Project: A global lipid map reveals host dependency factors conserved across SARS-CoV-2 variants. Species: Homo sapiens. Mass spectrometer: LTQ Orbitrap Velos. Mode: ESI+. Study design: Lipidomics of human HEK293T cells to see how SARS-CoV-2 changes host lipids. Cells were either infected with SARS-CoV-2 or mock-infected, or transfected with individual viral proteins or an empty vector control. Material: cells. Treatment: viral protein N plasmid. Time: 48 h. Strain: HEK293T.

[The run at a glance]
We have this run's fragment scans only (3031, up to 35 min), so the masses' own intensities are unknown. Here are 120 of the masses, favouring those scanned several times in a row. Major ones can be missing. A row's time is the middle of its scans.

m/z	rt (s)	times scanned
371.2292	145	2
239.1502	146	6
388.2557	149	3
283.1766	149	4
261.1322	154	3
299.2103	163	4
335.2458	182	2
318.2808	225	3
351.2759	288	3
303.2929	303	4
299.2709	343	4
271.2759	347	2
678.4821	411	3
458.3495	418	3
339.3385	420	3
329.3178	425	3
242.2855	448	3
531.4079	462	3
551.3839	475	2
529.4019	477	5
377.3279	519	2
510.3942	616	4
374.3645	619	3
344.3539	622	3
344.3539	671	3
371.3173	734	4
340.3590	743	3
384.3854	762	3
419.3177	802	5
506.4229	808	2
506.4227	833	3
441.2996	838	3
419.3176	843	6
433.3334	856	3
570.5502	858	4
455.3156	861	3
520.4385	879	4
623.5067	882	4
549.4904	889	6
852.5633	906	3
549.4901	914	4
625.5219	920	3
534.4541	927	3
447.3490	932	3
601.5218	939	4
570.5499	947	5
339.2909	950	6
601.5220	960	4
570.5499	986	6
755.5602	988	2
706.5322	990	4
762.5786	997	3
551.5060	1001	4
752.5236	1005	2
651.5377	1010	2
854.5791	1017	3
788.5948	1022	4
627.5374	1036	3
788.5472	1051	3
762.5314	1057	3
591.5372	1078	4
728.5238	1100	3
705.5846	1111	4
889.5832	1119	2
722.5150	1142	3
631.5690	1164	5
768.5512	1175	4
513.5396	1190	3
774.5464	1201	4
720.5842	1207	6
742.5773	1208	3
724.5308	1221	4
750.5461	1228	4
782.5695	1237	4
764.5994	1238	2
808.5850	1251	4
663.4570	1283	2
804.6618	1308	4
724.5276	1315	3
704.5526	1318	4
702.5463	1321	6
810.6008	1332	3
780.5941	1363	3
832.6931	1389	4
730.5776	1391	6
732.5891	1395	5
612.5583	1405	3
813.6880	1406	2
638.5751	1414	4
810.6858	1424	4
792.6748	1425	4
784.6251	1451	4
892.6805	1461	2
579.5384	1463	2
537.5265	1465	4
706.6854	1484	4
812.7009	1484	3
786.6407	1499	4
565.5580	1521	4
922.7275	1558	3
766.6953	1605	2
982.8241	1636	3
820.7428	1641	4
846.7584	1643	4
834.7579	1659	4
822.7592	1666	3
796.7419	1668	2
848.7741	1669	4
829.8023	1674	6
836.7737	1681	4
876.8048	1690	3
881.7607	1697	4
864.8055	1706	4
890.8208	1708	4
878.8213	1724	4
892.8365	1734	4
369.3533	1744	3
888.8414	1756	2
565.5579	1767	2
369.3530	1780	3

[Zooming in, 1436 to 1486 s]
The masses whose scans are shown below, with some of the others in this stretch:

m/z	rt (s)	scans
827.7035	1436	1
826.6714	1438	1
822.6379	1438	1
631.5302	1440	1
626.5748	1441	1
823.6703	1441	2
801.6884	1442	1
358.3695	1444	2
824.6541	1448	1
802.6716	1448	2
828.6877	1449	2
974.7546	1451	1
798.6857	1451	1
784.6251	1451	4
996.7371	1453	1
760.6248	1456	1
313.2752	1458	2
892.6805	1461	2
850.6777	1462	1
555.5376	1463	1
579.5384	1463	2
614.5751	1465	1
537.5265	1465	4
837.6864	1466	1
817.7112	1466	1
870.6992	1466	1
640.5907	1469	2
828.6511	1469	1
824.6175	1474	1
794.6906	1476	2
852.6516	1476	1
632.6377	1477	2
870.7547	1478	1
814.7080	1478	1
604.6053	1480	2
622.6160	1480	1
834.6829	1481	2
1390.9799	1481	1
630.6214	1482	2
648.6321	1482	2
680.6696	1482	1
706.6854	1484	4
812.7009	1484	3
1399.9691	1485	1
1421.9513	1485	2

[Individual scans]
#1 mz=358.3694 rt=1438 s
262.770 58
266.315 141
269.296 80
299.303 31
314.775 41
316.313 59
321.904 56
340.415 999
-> Best ion formula, uncertain: C22H48NO2+. Much of the strong signal is not assigned to this ion.

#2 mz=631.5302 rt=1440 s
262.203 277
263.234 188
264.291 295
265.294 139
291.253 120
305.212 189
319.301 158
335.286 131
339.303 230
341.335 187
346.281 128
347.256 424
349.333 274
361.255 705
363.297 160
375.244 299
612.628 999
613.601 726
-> Best ion formula, uncertain: C38H72NaO5+. Another ion of the same compound would help confirm this.

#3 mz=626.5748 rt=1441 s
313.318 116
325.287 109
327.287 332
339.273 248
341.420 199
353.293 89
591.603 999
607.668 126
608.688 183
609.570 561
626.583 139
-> Best ion formula, uncertain: C38H76NO5+. Much of the strong signal is not assigned to this ion.

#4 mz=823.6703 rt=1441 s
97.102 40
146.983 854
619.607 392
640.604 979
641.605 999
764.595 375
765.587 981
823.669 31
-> Assigned ions: 764.595 C43H84NNaO6P+, 146.983 C2H5NaO4P+, 97.102 C7H13+. Ion C46H93N2NaO6P+, likely [M+Na]+ of C46H93N2O6P; structure open. (p = 0.91) Class: Sphingolipids.

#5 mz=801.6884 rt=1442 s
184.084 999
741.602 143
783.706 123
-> Elutes with scan 4, and together they fit one molecule, C46H93N2O6P, as [M+Na]+ there and [M+H]+ here. That would make the ion C46H94N2O6P+.

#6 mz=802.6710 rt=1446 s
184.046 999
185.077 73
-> Best ion formula, uncertain: C46H93NO7P+.

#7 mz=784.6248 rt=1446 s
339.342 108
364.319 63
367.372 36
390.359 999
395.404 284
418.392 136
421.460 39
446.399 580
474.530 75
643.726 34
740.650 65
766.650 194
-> Assigned product ions: 418.392 C24H52NO4+, 390.359 C22H48NO4+. Likely the lipid PE 40:1 (C45H88NO8P, [M+H-H2O]+).

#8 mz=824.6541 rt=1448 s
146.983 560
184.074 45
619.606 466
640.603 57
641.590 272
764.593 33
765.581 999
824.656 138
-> Assigned ions: 765.581 C43H83NaO7P+, 641.590 C43H77O3+, 640.603 C41H79NNaO2+, 619.606 C41H79O3+, 146.983 C2H5NaO4P+. Best ion formula, uncertain: C46H92NNaO7P+. (p = 0.64) Class: Glycerophospholipids.

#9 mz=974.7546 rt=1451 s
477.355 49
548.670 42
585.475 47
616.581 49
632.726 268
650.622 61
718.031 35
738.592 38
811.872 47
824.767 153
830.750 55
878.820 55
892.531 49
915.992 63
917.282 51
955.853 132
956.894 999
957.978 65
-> Best ion formula, uncertain: C54H104NO13+. This scan alone may not settle the call. Much of the strong signal is not assigned to this ion.

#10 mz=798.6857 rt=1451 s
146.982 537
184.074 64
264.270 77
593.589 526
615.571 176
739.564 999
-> Best ion formula, uncertain: C47H92NO8+. This scan alone may not settle the call. Much of the strong signal is not assigned to this ion.

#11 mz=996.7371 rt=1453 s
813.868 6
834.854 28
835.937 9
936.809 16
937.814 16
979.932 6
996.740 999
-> Best ion formula, uncertain: C54H103NNaO13+. This scan alone may not settle the call.

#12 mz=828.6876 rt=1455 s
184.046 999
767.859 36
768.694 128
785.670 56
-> Best ion formula, uncertain: C48H95NO7P+. This scan alone may not settle the call.

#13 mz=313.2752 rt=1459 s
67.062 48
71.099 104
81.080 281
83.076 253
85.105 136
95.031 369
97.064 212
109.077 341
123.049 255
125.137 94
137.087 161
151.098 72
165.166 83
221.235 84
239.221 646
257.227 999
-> The ion is C19H37O3+. This scan alone may not settle the call. Much of the strong signal is not assigned to this ion.

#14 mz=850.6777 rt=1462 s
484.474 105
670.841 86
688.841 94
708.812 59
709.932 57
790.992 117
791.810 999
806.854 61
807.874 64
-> Best ion formula, uncertain: C48H93NNaO9+. Another ion of the same compound would help confirm this.

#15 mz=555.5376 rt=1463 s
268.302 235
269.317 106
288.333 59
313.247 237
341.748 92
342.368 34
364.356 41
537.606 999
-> Best ion formula, uncertain: C35H71O4+. Another ion of the same compound would help confirm this. Much of the strong signal is not assigned to this ion.

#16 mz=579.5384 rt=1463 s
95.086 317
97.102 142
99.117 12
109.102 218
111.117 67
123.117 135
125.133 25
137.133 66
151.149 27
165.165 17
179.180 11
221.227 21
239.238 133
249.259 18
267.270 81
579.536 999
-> Fragments: 123.117 C9H15+, 109.102 C8H13+, 97.102 C7H13+, 95.086 C7H11+. Best ion formula, uncertain: C37H71O4+.

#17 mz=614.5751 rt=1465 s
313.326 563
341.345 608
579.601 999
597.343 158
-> Best ion formula, uncertain: C37H76NO5+. This scan alone may not settle the call. Much of the strong signal is not assigned to this ion.

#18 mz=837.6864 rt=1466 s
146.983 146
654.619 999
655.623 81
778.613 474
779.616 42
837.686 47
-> Fragments: 778.613 C44H86NNaO6P+, 146.983 C2H5NaO4P+. Likely the lipid SM 42:1;O2 (C47H95N2O6P, [M+Na]+). (p = 0.83)

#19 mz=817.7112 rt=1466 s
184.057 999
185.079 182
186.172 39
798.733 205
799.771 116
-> Best ion formula, uncertain: C47H96N2O6P+. The selected precursor is its M+2 isotope peak.

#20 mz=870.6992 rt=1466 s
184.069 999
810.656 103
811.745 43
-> The ion is C50H97NO8P+. Much of the strong signal is not assigned to this ion.

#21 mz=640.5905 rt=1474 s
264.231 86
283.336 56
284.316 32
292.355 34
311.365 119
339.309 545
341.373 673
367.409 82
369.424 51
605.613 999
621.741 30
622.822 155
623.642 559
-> Best ion formula, uncertain: C39H78NO5+. Much of the strong signal is not assigned to this ion.

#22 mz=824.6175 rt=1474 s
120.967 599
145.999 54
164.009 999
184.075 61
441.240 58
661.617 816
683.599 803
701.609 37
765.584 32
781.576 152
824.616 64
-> Assigned product ions: 781.576 C43H83NaO8P+, 683.599 C43H80NaO4+, 661.617 C43H81O4+, 441.240 C21H39NaO6P+, 164.009 C2H8NNaO4P+, 145.999 C2H6NNaO3P+. The ion is C45H88NNaO8P+. (p = 0.97) Class: Glycerophospholipids.

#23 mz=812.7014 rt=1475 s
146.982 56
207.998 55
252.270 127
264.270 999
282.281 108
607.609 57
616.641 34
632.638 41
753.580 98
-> Fragments: 632.638 C42H82NO2+, 282.281 C18H36NO+, 264.270 C18H34N+, 252.270 C17H34N+. Lipid: HexCer 18:1;O2/24:0 (C48H93NO8, [M+H]+).

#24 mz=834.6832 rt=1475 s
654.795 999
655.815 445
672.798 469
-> Appears at about the same time as scan 23, and together they fit one molecule, C48H93NO8, as [M+H]+ there and [M+Na]+ here. So this ion is probably C48H93NNaO8+.

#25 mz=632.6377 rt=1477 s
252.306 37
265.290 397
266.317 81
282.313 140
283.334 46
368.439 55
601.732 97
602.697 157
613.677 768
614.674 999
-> Best ion formula, uncertain: C42H82NO2+. This scan alone may not settle the call. Much of the strong signal is not assigned to this ion.

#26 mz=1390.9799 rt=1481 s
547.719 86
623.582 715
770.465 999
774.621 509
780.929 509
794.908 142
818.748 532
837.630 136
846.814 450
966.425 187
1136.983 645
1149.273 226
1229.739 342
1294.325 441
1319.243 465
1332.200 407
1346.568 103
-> Best ion formula, uncertain: C75H142NO17P2+. This scan alone may not settle the call.

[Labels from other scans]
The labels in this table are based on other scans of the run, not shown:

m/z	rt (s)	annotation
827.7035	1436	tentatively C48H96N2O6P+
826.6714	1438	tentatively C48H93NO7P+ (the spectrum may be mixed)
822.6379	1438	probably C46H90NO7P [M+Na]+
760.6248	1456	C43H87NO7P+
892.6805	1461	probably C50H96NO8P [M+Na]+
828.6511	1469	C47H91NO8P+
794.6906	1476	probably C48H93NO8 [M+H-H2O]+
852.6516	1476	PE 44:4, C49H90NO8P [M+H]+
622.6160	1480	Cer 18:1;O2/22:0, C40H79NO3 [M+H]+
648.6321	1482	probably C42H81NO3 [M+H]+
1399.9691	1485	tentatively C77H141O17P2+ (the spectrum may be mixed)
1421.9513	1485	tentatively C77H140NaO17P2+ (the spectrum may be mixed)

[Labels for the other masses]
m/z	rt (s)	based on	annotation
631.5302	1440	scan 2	tentatively C38H72NaO5+
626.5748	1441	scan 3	tentatively C38H76NO5+ (the spectrum may be mixed)
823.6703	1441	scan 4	probably C46H93N2O6P [M+Na]+
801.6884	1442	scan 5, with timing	probably [M+H]+ of the molecule that gives 823.6703 (C46H93N2O6P)
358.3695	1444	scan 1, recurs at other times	tentatively C22H48NO2+ (the spectrum may be mixed) (perhaps background, or a peak's tail)
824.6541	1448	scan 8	tentatively C46H92NNaO7P+
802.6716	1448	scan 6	tentatively C46H93NO7P+
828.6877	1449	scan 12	tentatively C48H95NO7P+
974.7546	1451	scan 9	tentatively C54H104NO13+ (the spectrum may be mixed)
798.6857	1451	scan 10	tentatively C47H92NO8+ (the spectrum may be mixed)
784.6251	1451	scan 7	likely PE 40:1, C45H88NO8P [M+H-H2O]+
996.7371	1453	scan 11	tentatively C54H103NNaO13+
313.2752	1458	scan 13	probably C19H37O3+ (the spectrum may be mixed)
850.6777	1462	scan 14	tentatively C48H93NNaO9+
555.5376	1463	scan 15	tentatively C35H71O4+ (the spectrum may be mixed)
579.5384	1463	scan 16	tentatively C37H71O4+
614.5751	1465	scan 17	tentatively C37H76NO5+ (the spectrum may be mixed)
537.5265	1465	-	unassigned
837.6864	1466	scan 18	likely SM 42:1;O2, C47H95N2O6P [M+Na]+
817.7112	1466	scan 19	perhaps an isotope peak of C47H96N2O6P+
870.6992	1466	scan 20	probably C50H97NO8P+ (the spectrum may be mixed)
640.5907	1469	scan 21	tentatively C39H78NO5+ (the spectrum may be mixed)
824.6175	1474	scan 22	C45H88NNaO8P+
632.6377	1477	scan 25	tentatively C42H82NO2+ (the spectrum may be mixed)
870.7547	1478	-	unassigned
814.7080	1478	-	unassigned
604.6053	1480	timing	probably [M+H-H2O]+ of the molecule that gives 622.6160 (Cer 18:1;O2/22:0)
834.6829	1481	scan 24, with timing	probably [M+Na]+ of the molecule that gives 812.7009 (HexCer 18:1;O2/24:0)
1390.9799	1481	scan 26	tentatively C75H142NO17P2+
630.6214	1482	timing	probably [M+H-H2O]+ of the molecule that gives 648.6321 (C42H81NO3)
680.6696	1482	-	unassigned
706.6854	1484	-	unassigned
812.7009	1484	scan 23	HexCer 18:1;O2/24:0, C48H93NO8 [M+H]+

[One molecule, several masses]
- At 1441 s, 2 masses probably come from one molecule, C46H93N2O6P: 823.6703 [M+Na]+ and 801.6884 [M+H]+.
- At 1480 s, 2 masses probably come from one molecule, Cer 18:1;O2/22:0 (C40H79NO3): 622.6160 [M+H]+ and 604.6053 [M+H-H2O]+.
- At 1482 s, 2 masses probably come from one molecule, C42H81NO3: 648.6321 [M+H]+ and 630.6214 [M+H-H2O]+.
- At 1484 s, 2 masses probably come from one molecule, HexCer 18:1;O2/24:0 (C48H93NO8): 812.7009 [M+H]+ and 834.6829 [M+Na]+.